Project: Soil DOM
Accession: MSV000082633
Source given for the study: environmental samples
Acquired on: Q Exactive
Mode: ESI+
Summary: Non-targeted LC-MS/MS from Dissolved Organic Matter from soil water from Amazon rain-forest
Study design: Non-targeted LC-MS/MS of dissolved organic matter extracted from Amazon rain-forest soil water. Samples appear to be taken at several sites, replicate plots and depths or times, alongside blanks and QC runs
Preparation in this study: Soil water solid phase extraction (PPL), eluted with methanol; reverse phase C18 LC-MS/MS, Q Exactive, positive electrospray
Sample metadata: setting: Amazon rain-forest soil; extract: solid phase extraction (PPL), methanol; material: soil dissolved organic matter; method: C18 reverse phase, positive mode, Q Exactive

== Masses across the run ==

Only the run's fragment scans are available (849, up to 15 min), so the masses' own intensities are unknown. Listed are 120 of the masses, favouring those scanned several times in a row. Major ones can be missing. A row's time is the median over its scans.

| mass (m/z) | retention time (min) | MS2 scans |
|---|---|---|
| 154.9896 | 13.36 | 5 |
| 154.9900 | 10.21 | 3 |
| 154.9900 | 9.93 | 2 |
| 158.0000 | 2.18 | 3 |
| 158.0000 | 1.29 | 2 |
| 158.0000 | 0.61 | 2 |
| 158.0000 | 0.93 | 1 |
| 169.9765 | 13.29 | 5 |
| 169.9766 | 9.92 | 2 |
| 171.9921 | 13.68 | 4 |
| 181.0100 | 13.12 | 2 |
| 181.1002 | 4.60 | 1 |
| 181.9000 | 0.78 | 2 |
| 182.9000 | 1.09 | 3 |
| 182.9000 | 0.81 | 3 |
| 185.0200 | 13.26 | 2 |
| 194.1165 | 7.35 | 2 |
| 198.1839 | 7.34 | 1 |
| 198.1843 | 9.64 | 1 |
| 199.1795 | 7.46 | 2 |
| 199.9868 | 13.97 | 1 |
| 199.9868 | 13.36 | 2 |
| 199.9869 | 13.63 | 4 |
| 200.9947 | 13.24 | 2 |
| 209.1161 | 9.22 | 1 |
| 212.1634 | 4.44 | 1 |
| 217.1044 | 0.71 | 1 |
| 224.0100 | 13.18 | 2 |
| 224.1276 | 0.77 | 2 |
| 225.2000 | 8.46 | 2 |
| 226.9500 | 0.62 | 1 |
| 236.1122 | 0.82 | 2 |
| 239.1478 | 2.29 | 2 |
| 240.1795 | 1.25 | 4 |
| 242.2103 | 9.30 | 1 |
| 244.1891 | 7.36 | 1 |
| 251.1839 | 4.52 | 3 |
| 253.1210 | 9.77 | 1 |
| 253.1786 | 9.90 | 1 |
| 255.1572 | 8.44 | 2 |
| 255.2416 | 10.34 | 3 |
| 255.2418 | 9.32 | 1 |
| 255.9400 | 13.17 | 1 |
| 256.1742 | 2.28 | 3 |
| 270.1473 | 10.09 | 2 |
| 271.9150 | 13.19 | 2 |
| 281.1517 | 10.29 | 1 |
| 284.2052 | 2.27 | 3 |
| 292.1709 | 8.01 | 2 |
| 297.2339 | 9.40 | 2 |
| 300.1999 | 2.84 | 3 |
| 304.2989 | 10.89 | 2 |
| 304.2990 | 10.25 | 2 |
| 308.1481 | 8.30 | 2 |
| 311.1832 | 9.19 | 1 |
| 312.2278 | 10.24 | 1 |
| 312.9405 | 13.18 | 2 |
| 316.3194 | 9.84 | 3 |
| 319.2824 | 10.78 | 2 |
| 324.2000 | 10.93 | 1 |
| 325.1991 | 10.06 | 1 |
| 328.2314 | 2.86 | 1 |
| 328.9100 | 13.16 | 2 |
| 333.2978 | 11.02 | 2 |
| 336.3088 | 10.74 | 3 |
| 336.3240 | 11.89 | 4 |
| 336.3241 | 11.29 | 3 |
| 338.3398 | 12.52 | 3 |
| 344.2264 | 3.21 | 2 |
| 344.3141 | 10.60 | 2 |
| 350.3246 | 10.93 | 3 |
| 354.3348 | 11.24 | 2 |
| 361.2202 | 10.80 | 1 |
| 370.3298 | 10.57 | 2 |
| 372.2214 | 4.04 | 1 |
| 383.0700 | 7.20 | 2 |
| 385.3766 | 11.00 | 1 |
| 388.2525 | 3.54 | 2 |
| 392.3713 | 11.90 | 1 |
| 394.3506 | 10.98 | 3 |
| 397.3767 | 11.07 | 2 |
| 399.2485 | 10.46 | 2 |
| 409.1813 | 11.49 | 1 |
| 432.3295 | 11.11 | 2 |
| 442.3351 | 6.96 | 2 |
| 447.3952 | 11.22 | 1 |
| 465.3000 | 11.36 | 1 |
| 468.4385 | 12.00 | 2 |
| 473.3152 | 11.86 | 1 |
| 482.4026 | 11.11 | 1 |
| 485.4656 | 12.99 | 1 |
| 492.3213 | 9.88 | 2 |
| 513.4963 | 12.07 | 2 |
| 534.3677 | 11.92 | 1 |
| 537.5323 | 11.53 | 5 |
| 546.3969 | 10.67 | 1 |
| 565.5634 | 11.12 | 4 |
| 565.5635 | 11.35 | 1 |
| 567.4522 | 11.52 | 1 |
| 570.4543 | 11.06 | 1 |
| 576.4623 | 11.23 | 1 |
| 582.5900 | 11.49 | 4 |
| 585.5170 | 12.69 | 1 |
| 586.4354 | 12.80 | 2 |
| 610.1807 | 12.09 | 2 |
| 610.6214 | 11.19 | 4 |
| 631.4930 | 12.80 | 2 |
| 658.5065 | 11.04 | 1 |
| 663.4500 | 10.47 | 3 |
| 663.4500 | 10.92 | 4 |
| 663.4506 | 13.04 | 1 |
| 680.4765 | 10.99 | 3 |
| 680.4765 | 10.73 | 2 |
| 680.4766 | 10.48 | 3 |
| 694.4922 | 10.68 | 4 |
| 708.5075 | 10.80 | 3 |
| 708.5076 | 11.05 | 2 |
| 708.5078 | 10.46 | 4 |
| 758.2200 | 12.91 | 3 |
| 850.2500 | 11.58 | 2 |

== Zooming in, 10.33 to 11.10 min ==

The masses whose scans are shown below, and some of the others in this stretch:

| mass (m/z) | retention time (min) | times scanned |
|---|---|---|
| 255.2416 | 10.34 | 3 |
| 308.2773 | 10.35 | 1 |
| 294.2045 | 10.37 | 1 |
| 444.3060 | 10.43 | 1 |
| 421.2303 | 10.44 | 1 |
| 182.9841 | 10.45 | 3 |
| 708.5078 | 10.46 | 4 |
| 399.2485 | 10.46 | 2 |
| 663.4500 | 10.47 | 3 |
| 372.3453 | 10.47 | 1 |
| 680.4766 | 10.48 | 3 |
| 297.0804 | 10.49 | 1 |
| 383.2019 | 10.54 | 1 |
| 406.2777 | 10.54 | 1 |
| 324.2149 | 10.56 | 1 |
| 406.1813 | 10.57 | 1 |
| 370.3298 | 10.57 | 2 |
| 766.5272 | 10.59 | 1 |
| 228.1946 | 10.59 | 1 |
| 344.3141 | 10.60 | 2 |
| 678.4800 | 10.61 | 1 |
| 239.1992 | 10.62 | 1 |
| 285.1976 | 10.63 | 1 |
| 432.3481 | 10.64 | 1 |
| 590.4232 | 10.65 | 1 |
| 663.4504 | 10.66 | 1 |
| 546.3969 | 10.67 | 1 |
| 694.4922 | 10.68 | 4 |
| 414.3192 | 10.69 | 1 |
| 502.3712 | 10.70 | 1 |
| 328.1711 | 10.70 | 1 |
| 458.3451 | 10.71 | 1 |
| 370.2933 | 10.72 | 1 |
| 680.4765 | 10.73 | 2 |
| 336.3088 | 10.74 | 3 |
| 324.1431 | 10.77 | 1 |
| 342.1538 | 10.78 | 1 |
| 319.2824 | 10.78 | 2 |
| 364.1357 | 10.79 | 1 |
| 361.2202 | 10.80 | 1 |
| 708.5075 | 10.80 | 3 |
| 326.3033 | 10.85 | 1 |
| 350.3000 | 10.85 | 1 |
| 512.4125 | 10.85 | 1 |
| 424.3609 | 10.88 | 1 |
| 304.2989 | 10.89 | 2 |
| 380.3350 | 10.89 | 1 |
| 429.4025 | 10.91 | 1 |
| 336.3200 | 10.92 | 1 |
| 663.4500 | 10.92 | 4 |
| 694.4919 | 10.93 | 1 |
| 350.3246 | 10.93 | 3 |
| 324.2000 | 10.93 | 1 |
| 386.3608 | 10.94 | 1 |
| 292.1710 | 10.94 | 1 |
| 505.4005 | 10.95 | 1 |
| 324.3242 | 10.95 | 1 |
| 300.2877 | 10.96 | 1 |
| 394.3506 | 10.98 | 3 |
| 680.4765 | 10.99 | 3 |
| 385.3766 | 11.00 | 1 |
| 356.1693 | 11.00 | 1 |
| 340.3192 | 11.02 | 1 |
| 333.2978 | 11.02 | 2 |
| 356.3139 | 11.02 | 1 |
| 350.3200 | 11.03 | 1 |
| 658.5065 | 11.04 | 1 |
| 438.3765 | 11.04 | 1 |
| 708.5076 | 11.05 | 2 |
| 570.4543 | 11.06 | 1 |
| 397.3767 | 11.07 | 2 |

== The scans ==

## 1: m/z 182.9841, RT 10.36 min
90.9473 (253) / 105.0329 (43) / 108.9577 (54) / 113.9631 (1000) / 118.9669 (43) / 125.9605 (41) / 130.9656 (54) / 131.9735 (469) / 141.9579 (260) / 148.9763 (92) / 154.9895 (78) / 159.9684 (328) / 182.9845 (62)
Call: Reads as inorganic or metal-containing ion.

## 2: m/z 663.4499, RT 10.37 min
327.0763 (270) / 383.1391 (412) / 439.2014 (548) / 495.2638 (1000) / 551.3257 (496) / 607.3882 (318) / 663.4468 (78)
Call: Level 2: Tris(2,4-di-tert-butylphenyl)phosphate | C42H63O4P | [M+H]+ | CC(C)(C)c1ccc(OP(=O)(Oc2ccc(C(C)(C)C)cc2C(C)(C)C)Oc2ccc(C(C)(C)C)cc2C(C)(C)C)c(C(C)(C)C)c1. (Organic acids and derivatives / Organic phosphoric acids and derivatives).
Fragment ions: 383.1391 C22H24O4P+ | 439.2014 C26H32O4P+ | 495.2638 C30H40O4P+ (loss of C12H24) | 551.3257 C34H48O4P+ (loss of C8H16) | 607.3882 C38H56O4P+ (loss of C4H8) | 663.4468 C42H64O4P+ (precursor)

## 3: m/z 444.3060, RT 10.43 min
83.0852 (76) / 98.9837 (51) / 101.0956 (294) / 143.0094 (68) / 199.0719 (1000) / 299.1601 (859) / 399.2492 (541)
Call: Likely formula C20H43O7P ([M+NH4]+, ion C20H47NO7P+).
Possible structures for C20H43O7P [M+NH4]+ (probability): CCCCCCOCCOP(=O)(OCCOCCCC)OCCOCCCC (in silico) 0.10 | none of these 0.90
Fragment ions: 83.0852 C6H11+ | 98.9837 H4O4P+ | 101.0956 C6H13O+ | 143.0094 C2H8O5P+ | 199.0719 C6H16O5P+ | 299.1601 C12H28O6P+ (loss of C8H19NO) | 399.2492 C18H40O7P+ (loss of C2H7N)

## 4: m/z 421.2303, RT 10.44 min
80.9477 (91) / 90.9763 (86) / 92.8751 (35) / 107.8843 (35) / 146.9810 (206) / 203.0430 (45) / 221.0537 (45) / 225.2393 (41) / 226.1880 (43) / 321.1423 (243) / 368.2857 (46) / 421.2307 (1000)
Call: Tentatively Tri(butoxyethyl)phosphate, CCCCOCCOP(=O)(OCCOCCCC)OCCOCCCC or a related isomer (C18H39O7P, [M+Na]+). Class: Organic phosphoric acids and derivatives. This scan alone may not settle the call.
Possible structures for C18H39O7P [M+Na]+ (probability): Tri(butoxyethyl)phosphate, CCCCOCCOP(=O)(OCCOCCCC)OCCOCCCC 0.34 | none of these 0.66
Fragment ions: 146.9810 C2H5NaO4P+ | 203.0430 C6H13NaO4P+ | 221.0537 C6H15NaO5P+ | 321.1423 C12H27NaO6P+ (loss of C6H12O) | 421.2307 C18H39NaO7P+ (precursor)

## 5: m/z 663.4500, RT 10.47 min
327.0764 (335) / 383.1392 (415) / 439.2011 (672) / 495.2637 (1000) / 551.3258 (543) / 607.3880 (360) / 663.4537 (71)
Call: Tris(2,4-di-tert-butylphenyl)phosphate, C42H63O4P, [M+H]+, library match (level 2). SMILES CC(C)(C)c1ccc(OP(=O)(Oc2ccc(C(C)(C)C)cc2C(C)(C)C)Oc2ccc(C(C)(C)C)cc2C(C)(C)C)c(C(C)(C)C)c1. (Organic acids and derivatives > Organic phosphoric acids and derivatives).
Fragment ions: 383.1392 C22H24O4P+ | 439.2011 C26H32O4P+ | 495.2637 C30H40O4P+ (loss of C12H24) | 551.3258 C34H48O4P+ (loss of C8H16) | 607.3880 C38H56O4P+ (loss of C4H8) | 663.4537 C42H64O4P+ (precursor)

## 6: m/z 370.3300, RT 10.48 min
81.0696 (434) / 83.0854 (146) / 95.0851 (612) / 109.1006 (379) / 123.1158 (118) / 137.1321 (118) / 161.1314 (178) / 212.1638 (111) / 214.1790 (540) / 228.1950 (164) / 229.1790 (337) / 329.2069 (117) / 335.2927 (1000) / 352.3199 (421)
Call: The ion is C22H44NO3+.
Fragment ions: 81.0696 C6H9+ | 83.0854 C6H11+ | 95.0851 C7H11+ | 109.1006 C8H13+ | 123.1158 C9H15+ | 137.1321 C10H17+ | 161.1314 C12H17+ | 212.1638 C12H22NO2+ (loss of C10H22O) | 214.1790 C12H24NO2+ (loss of C10H20O) | 228.1950 C13H26NO2+ (loss of C9H18O) | 229.1790 C13H25O3+ (loss of C9H19N) | 335.2927 C22H39O2+ (loss of H2O + NH3) | 352.3199 C22H42NO2+ (loss of H2O)

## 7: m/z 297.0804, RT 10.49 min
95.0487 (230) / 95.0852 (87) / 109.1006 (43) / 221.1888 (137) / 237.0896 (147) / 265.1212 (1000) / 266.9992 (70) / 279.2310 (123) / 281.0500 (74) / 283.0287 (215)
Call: Small ions: 95.0852 C7H11+, 95.0487 C6H7O+.

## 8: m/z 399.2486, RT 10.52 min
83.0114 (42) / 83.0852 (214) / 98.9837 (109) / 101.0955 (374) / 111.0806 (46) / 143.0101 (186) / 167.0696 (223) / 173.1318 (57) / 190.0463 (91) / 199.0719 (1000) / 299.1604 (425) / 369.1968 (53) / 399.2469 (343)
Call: Appears at about the same time as scan 4, and together they fit one molecule, C18H39O7P, as [M+Na]+ there and [M+H]+ here. Tentative: Tri(butoxyethyl)phosphate (C18H39O7P, [M+H]+), C(CCC)OCCOP(=O)(OCCOCCCC)OCCOCCCC, or a close isomer. (Organic acids and derivatives > Organic phosphoric acids and derivatives).
Fragment ions: 83.0852 C6H11+ | 98.9837 H4O4P+ | 101.0955 C6H13O+ | 143.0101 C2H8O5P+ | 199.0719 C6H16O5P+ | 299.1604 C12H28O6P+ (loss of C6H12O) | 399.2469 C18H40O7P+ (precursor)

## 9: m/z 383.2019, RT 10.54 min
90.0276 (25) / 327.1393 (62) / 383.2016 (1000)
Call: [M+Na]+ of C18H32O7, probably Tributyl citrate, CCCCOC(=O)CC(O)(CC(=O)OCCCC)C(=O)OCCCC. Class: Carboxylic acids and derivatives. This scan alone may not settle the call.
Possible structures for C18H32O7 [M+Na]+ (probability): Tributyl citrate, CCCCOC(=O)CC(O)(CC(=O)OCCCC)C(=O)OCCCC 0.73 | tris(2-methylpropyl) 2-hydroxypropane-1,2,3-tricarboxylate, CC(C)COC(=O)CC(O)(CC(=O)OCC(C)C)C(=O)OCC(C)C 0.10 | none of these 0.17
Fragment ions: 327.1393 C14H24NaO7+ (loss of C4H8) | 383.2016 C18H32NaO7+ (precursor)

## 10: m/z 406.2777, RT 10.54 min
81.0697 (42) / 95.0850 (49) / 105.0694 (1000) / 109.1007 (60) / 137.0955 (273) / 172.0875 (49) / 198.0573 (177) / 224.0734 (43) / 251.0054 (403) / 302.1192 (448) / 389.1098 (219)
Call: Tentatively CCCCCCOC(=O)C(O)(CC(=O)OCCCC)CC(=O)OCCCC or a related isomer (C20H36O7, [M+NH4]+). Class: Carboxylic acids and derivatives. This scan alone may not settle the call.
Possible structures for C20H36O7 [M+NH4]+ (probability): CCCCCCOC(=O)C(O)(CC(=O)OCCCC)CC(=O)OCCCC 0.22 | CCCCCCOC(=O)CC(O)(CC(=O)OCCCC)C(=O)OCCCC (in silico) 0.09 | none of these 0.69
Fragment ions: 81.0697 C6H9+ | 95.0850 C7H11+ | 105.0694 C8H9+ | 109.1007 C8H13+ | 137.0955 C9H13O+

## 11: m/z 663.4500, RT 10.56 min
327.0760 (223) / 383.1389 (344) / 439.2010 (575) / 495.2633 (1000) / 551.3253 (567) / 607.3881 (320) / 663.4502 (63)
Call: Neutral formula C42H63O4P ([M+H]+); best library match Tris(2,4-di-tert-butylphenyl)phosphate, SMILES c1(OP(=O)(Oc2ccc(C(C)(C)C)cc2C(C)(C)C)Oc2ccc(C(C)(C)C)cc2C(C)(C)C)ccc(C(C)(C)C)cc1C(C)(C)C. Class: Organic acids and derivatives / Organic phosphoric acids and derivatives.
Fragment ions: 383.1389 C22H24O4P+ | 439.2010 C26H32O4P+ | 495.2633 C30H40O4P+ (loss of C12H24) | 551.3253 C34H48O4P+ (loss of C8H16) | 607.3881 C38H56O4P+ (loss of C4H8) | 663.4502 C42H64O4P+ (precursor)

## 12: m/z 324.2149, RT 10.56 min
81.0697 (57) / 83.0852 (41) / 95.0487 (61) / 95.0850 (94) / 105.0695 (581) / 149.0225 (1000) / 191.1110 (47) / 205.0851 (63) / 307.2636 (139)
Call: Likely formula C18H26O4 ([M+NH4]+, ion C18H30NO4+).
Fragment ions: 81.0697 C6H9+ | 83.0852 C6H11+ | 95.0487 C6H7O+ | 95.0850 C7H11+ | 105.0695 C8H9+ | 149.0225 C8H5O3+

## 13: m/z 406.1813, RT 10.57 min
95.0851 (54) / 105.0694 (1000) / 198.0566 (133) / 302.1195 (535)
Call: Small ions: 105.0694 C8H9+, 95.0851 C7H11+.

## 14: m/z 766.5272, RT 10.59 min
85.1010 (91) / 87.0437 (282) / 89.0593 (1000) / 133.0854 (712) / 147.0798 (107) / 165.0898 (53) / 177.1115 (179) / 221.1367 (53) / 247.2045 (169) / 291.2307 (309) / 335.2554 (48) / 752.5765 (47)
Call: [M+NH4]+ of C39H72O13, probably CCCCCCCCCc1ccc(OCCOCCOCCOCCOCCOCCOCCOCCOCCOCCOCCOCCO)cc1.
Possible structures for C39H72O13 [M+NH4]+ (probability): CCCCCCCCCc1ccc(OCCOCCOCCOCCOCCOCCOCCOCCOCCOCCOCCOCCO)cc1 0.70 | none of these 0.30
Fragment ions: 85.1010 C6H13+ (*CCCCCC) | 87.0437 C4H7O2+ | 89.0593 C4H9O2+ (*CCOCCO) | 133.0854 C6H13O3+ (*CCOCCOCCO) | 147.0798 C10H11O+ | 165.0898 C10H13O2+ | 177.1115 C8H17O4+ (*CCOCCOCCOCCO) | 221.1367 C10H21O5+ (*CCOCCOCCOCCOCCO) | 247.2045 C17H27O+ (*CCOc1ccc(CCCCCCCCC)cc1) | 291.2307 C19H31O2+ (*CCOCCOc1ccc(CCCCCCCCC)cc1) | 335.2554 C21H35O3+ (*CCOCCOCCOc1ccc(CCCCCCCCC)cc1)

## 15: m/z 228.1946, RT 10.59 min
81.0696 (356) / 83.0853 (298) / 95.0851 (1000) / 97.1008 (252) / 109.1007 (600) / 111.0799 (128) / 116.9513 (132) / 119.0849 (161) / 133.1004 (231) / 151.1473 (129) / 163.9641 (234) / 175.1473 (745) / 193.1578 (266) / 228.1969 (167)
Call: The ion is C13H26NO2+. Class: Fatty Acyls.
Fragment ions: 81.0696 C6H9+ (loss of C7H17NO2) | 83.0853 C6H11+ (loss of C7H15NO2) | 95.0851 C7H11+ (loss of C6H15NO2) | 97.1008 C7H13+ (loss of C6H13NO2) | 109.1007 C8H13+ (loss of C5H13NO2) | 111.0799 C7H11O+ (loss of C6H15NO) | 119.0849 C9H11+ | 133.1004 C10H13+ | 151.1473 C11H19+ (loss of C2H7NO2) | 175.1473 C13H19+ (loss of 2 H2O + NH3) | 193.1578 C13H21O+ (loss of H2O + NH3) | 228.1969 C13H26NO2+ (precursor)

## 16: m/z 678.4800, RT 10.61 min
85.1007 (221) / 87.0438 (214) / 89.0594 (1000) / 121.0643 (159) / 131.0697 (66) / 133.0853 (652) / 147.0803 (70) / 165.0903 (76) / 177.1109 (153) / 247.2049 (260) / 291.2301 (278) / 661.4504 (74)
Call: Small ions: 133.0853 C6H13O3+, 131.0697 C6H11O3+, 121.0643 C8H9O+, 89.0594 C4H9O2+, 87.0438 C4H7O2+, 85.1007 C6H13+.

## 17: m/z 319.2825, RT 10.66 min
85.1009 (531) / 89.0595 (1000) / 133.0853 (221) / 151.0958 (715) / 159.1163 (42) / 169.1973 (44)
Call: The ion is C18H39O4+. Class: Organooxygen compounds.
Fragment ions: 85.1009 C6H13+ | 151.0958 C6H15O4+ (loss of C12H24)

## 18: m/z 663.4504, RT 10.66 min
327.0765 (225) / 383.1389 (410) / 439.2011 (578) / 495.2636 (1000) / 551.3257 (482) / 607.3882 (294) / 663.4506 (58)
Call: Level 2: Tris(2,4-di-tert-butylphenyl)phosphate | C42H63O4P | [M+H]+ | CC(C)(C)c1ccc(OP(=O)(Oc2ccc(C(C)(C)C)cc2C(C)(C)C)Oc2ccc(C(C)(C)C)cc2C(C)(C)C)c(C(C)(C)C)c1. Compound class: Organic phosphoric acids and derivatives.
Fragment ions: 383.1389 C22H24O4P+ | 439.2011 C26H32O4P+ | 495.2636 C30H40O4P+ (loss of C12H24) | 551.3257 C34H48O4P+ (loss of C8H16) | 607.3882 C38H56O4P+ (loss of C4H8) | 663.4506 C42H64O4P+ (precursor)

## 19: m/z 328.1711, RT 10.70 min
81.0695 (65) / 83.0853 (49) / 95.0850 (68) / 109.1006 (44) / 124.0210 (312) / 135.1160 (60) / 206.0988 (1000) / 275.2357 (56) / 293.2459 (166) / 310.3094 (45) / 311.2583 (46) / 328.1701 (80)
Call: Formula C20H25NOS ([M+H]+), rings plus double bonds: 9. No structure assigned.
Fragment ions: 81.0695 C6H9+ | 83.0853 C6H11+ | 95.0850 C7H11+ | 109.1006 C8H13+ | 124.0210 C6H6NS+ | 135.1160 C10H15+ (loss of C10H11NOS) | 206.0988 C12H16NS+ (loss of C8H10O) | 328.1701 C20H26NOS+ (precursor)

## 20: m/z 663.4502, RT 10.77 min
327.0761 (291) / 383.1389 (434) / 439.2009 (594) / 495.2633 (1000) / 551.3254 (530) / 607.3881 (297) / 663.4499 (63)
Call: [M+H]+ of Tris(2,4-di-tert-butylphenyl)phosphate (C42H63O4P); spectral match. CC(C)(C)c1ccc(OP(=O)(Oc2ccc(C(C)(C)C)cc2C(C)(C)C)Oc2ccc(C(C)(C)C)cc2C(C)(C)C)c(C(C)(C)C)c1. (Organic acids and derivatives > Organic phosphoric acids and derivatives).
Fragment ions: 383.1389 C22H24O4P+ | 439.2009 C26H32O4P+ | 495.2633 C30H40O4P+ (loss of C12H24) | 551.3254 C34H48O4P+ (loss of C8H16) | 607.3881 C38H56O4P+ (loss of C4H8) | 663.4499 C42H64O4P+ (precursor)

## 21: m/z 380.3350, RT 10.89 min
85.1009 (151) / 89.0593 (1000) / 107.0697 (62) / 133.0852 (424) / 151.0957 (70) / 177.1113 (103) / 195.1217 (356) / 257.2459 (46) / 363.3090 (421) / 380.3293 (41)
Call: Likely 3,6,9,12-Tetraoxatetracosan-1-ol, CCCCCCCCCCCCOCCOCCOCCOCCO or a close isomer (C20H42O5, [M+NH4]+). Class: Organooxygen compounds.
Fragment ions: 85.1009 C6H13+ | 107.0697 C4H11O3+ | 151.0957 C6H15O4+ | 195.1217 C8H19O5+ (loss of C12H27N) | 363.3090 C20H43O5+ (loss of NH3)

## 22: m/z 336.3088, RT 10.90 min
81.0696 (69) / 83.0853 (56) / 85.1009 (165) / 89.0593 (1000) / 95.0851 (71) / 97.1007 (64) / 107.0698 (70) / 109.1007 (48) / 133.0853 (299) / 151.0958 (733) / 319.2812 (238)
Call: Likely Triethylene Glycol Monododecyl Ether, CCCCCCCCCCCCOCCOCCOCCO or a close isomer (C18H38O4, [M+NH4]+). Class: Organooxygen compounds.
Fragment ions: 81.0696 C6H9+ | 83.0853 C6H11+ | 85.1009 C6H13+ | 95.0851 C7H11+ | 97.1007 C7H13+ | 107.0698 C4H11O3+ | 109.1007 C8H13+ | 151.0958 C6H15O4+ (loss of C12H27N)

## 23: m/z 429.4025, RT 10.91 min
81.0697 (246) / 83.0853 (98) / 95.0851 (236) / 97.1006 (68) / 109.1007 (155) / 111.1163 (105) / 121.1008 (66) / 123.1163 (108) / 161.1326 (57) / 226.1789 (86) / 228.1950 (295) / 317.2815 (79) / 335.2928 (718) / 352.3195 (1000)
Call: Small ions: 123.1163 C9H15+, 121.1008 C9H13+, 111.1163 C8H15+, 109.1007 C8H13+, 97.1006 C7H13+, 95.0851 C7H11+, 83.0853 C6H11+, 81.0697 C6H9+. Candidate ion formulas, none certain: C25H53N2O3+, score 0.49.

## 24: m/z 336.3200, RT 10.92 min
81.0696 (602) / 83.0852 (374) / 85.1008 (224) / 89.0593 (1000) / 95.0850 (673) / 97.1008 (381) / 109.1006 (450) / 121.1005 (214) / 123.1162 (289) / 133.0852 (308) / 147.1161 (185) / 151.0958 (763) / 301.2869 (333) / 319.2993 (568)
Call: Small ions: 133.0852 C6H13O3+, 123.1162 C9H15+, 121.1005 C9H13+, 109.1006 C8H13+, 97.1008 C7H13+, 95.0850 C7H11+, 89.0593 C4H9O2+, 85.1008 C6H13+, 83.0852 C6H11+, 81.0696 C6H9+.

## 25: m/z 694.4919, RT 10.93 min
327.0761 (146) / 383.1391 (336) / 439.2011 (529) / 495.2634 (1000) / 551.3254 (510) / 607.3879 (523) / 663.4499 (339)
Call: Mass differences fit CH5N to 663.4499. Candidate ion formulas, none certain: C43H69NO4P+, score 0.19.

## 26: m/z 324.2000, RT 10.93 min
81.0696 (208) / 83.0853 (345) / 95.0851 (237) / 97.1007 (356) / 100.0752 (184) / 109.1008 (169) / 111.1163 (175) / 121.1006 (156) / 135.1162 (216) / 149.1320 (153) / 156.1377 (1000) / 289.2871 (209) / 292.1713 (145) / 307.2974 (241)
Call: Ion formula probably C14H30NO7+. This spectrum alone may not be enough to confirm it.
Fragment ions: 81.0696 C6H9+ | 83.0853 C6H11+ | 95.0851 C7H11+ | 97.1007 C7H13+ | 109.1008 C8H13+ | 111.1163 C8H15+ | 121.1006 C9H13+ | 135.1162 C10H15+ | 149.1320 C11H17+ | 156.1377 C9H18NO+ (loss of C5H12O6)

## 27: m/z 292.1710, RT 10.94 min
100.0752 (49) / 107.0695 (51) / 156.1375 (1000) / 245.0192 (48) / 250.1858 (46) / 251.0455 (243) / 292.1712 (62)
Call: Small ions: 156.1375 C9H18NO+, 107.0695 C4H11O3+. Candidate ion formulas, none certain: C17H26NOS+, score 0.09.

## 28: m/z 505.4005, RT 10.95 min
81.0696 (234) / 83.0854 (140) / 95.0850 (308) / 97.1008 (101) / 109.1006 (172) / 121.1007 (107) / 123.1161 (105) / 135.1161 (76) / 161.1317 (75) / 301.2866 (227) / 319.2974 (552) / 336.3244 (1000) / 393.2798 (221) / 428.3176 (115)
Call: Small ions: 161.1317 C12H17+, 135.1161 C10H15+, 123.1161 C9H15+, 121.1007 C9H13+, 109.1006 C8H13+, 97.1008 C7H13+, 95.0850 C7H11+, 83.0854 C6H11+, 81.0696 C6H9+.

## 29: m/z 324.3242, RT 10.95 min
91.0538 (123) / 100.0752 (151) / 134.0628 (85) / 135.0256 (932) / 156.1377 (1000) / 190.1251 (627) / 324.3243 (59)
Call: Ion formula probably C21H42NO+. Another ion of the same compound would help confirm this. Much of the strong signal is not assigned to this ion.

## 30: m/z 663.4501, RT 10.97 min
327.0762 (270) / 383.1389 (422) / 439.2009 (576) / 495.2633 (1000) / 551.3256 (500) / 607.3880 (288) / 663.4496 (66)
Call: Tris(2,4-di-tert-butylphenyl)phosphate, C42H63O4P, [M+H]+, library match (level 2). SMILES CC(C)(C)c1cc(C(C)(C)C)ccc1OP(=O)(Oc1ccc(C(C)(C)C)cc1C(C)(C)C)Oc1ccc(C(C)(C)C)cc1C(C)(C)C. Belongs to Organic acids and derivatives / Organic phosphoric acids and derivatives.
Fragment ions: 383.1389 C22H24O4P+ | 439.2009 C26H32O4P+ | 495.2633 C30H40O4P+ (loss of C12H24) | 551.3256 C34H48O4P+ (loss of C8H16) | 607.3880 C38H56O4P+ (loss of C4H8) | 663.4496 C42H64O4P+ (precursor)

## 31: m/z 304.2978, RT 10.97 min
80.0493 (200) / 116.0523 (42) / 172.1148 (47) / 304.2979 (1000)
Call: The ion is C21H38N+. Class: Pyridines and derivatives.
Fragment ions: 80.0493 C5H6N+ | 304.2979 C21H38N+ (precursor)

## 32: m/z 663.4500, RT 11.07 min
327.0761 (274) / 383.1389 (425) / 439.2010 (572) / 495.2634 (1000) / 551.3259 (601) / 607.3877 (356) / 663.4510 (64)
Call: Tris(2,4-di-tert-butylphenyl)phosphate, C42H63O4P, [M+H]+, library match (level 2). SMILES CC(C)(C)c1ccc(OP(=O)(Oc2ccc(C(C)(C)C)cc2C(C)(C)C)Oc2ccc(C(C)(C)C)cc2C(C)(C)C)c(C(C)(C)C)c1. Compound class: Organic acids and derivatives / Organic phosphoric acids and derivatives.
Fragment ions: 383.1389 C22H24O4P+ | 439.2010 C26H32O4P+ | 495.2634 C30H40O4P+ (loss of C12H24) | 551.3259 C34H48O4P+ (loss of C8H16) | 607.3877 C38H56O4P+ (loss of C4H8) | 663.4510 C42H64O4P+ (precursor)

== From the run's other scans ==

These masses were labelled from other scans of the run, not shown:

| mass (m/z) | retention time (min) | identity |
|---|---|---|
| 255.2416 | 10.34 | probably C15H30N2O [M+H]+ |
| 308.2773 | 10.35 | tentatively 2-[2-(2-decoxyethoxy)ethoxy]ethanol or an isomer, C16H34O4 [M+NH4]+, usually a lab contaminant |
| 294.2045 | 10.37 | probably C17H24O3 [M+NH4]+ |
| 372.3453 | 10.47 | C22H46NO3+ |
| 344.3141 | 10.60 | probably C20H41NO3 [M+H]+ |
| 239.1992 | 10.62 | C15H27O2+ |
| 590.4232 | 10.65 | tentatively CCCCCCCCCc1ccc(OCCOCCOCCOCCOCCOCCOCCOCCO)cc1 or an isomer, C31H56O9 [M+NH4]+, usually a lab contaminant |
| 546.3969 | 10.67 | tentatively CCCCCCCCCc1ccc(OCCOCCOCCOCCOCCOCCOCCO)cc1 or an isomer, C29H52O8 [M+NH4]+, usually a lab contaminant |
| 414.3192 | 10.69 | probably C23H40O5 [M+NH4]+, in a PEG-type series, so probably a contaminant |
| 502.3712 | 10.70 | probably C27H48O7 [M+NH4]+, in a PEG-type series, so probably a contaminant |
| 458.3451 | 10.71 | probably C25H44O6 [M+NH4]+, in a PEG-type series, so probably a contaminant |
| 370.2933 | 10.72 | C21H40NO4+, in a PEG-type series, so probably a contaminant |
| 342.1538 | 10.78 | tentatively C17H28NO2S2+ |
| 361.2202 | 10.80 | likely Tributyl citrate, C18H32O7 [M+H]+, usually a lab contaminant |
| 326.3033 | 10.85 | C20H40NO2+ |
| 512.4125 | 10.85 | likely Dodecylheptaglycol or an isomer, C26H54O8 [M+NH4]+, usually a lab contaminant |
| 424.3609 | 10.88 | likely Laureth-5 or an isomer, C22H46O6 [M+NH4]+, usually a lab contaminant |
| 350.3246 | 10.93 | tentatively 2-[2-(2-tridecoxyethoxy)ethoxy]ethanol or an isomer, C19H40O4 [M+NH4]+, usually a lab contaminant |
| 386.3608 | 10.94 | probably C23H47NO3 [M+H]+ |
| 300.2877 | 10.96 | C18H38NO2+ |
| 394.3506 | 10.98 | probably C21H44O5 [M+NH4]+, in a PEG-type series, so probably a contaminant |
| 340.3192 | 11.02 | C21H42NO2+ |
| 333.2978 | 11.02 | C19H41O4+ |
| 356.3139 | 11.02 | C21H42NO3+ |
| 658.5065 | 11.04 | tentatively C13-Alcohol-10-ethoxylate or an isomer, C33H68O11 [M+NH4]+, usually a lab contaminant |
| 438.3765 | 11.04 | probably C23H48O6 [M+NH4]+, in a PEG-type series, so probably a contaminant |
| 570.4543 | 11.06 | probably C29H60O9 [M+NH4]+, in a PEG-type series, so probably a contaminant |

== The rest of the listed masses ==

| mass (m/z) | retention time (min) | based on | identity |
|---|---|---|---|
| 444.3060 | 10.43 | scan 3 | probably C20H43O7P [M+NH4]+ |
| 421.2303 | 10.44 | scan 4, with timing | probably [M+Na]+ of the molecule that gives 399.2485 (tentatively Tri(butoxyethyl)phosphate or an isomer), usually a lab contaminant |
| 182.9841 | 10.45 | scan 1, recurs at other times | probably an inorganic or metal-containing ion (perhaps background, or a peak's tail) |
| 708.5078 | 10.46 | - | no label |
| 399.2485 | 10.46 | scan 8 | tentatively Tri(butoxyethyl)phosphate or an isomer, C18H39O7P [M+H]+, usually a lab contaminant |
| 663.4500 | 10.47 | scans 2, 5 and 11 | putatively Tris(2,4-di-tert-butylphenyl)phosphate, C42H63O4P [M+H]+, usually a lab contaminant |
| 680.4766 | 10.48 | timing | probably [M+NH4]+ of the molecule that gives 663.4500 (putatively Tris(2,4-di-tert-butylphenyl)phosphate), usually a lab contaminant |
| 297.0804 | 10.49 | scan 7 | no label |
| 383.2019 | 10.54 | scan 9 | likely Tributyl citrate, C18H32O7 [M+Na]+, usually a lab contaminant |
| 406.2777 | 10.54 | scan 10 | tentatively CCCCCCOC(=O)C(O)(CC(=O)OCCCC)CC(=O)OCCCC or an isomer, C20H36O7 [M+NH4]+, usually a lab contaminant |
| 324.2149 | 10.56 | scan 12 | probably C18H26O4 [M+NH4]+ |
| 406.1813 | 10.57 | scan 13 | no label |
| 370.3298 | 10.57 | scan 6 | C22H44NO3+ |
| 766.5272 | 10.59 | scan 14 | likely CCCCCCCCCc1ccc(OCCOCCOCCOCCOCCOCCOCCOCCOCCOCCOCCOCCO)cc1, C39H72O13 [M+NH4]+, usually a lab contaminant |
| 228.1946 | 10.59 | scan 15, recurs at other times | C13H26NO2+ (perhaps background, or a peak's tail) |
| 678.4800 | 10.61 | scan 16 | no label |
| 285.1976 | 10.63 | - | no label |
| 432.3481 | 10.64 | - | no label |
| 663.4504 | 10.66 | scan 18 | putatively Tris(2,4-di-tert-butylphenyl)phosphate, C42H63O4P [M+H]+, usually a lab contaminant |
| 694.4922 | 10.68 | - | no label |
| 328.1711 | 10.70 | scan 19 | probably C20H25NOS [M+H]+ |
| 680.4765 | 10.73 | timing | probably [M+NH4]+ of the molecule that gives 663.4504 (putatively Tris(2,4-di-tert-butylphenyl)phosphate), usually a lab contaminant |
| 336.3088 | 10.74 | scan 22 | likely Triethylene Glycol Monododecyl Ether or an isomer, C18H38O4 [M+NH4]+, usually a lab contaminant |
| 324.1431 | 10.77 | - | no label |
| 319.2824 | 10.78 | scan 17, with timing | probably [M+H]+ of the molecule that gives 336.3088 (likely Triethylene Glycol Monododecyl Ether or an isomer), usually a lab contaminant |
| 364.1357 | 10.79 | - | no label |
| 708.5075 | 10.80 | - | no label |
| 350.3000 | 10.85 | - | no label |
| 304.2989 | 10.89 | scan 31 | C21H38N+ |
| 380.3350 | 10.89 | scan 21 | likely 3,6,9,12-Tetraoxatetracosan-1-ol or an isomer, C20H42O5 [M+NH4]+, usually a lab contaminant |
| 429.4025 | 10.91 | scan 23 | no label |
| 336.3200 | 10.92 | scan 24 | no label |
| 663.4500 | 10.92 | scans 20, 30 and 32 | putatively Tris(2,4-di-tert-butylphenyl)phosphate, C42H63O4P [M+H]+, usually a lab contaminant |
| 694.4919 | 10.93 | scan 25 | no label |
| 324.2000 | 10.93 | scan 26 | tentatively C14H30NO7+ |
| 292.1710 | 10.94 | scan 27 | no label |
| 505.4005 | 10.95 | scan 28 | no label |
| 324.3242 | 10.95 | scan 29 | tentatively C21H42NO+ (the spectrum may be mixed) |
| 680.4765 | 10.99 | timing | probably [M+NH4]+ of the molecule that gives 663.4500 (putatively Tris(2,4-di-tert-butylphenyl)phosphate), usually a lab contaminant |
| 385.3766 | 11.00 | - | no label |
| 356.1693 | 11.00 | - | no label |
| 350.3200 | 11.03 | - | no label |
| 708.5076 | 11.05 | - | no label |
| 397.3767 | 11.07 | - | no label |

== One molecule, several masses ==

- At 10.46 min, 2 masses probably come from one molecule, tentatively Tri(butoxyethyl)phosphate or an isomer (C18H39O7P), usually a lab contaminant: 399.2485 [M+H]+ and 421.2303 [M+Na]+.
- At 10.47 min, 2 masses probably come from one molecule, putatively Tris(2,4-di-tert-butylphenyl)phosphate (C42H63O4P), usually a lab contaminant: 663.4500 [M+H]+ and 680.4766 [M+NH4]+.
- At 10.66 min, 2 masses probably come from one molecule, putatively Tris(2,4-di-tert-butylphenyl)phosphate (C42H63O4P), usually a lab contaminant: 663.4504 [M+H]+ and 680.4765 [M+NH4]+.
- At 10.74 min, 2 masses probably come from one molecule, likely Triethylene Glycol Monododecyl Ether or an isomer (C18H38O4), usually a lab contaminant: 336.3088 [M+NH4]+ and 319.2824 [M+H]+.
- At 10.92 min, 2 masses probably come from one molecule, putatively Tris(2,4-di-tert-butylphenyl)phosphate (C42H63O4P), usually a lab contaminant: 663.4500 [M+H]+ and 680.4765 [M+NH4]+.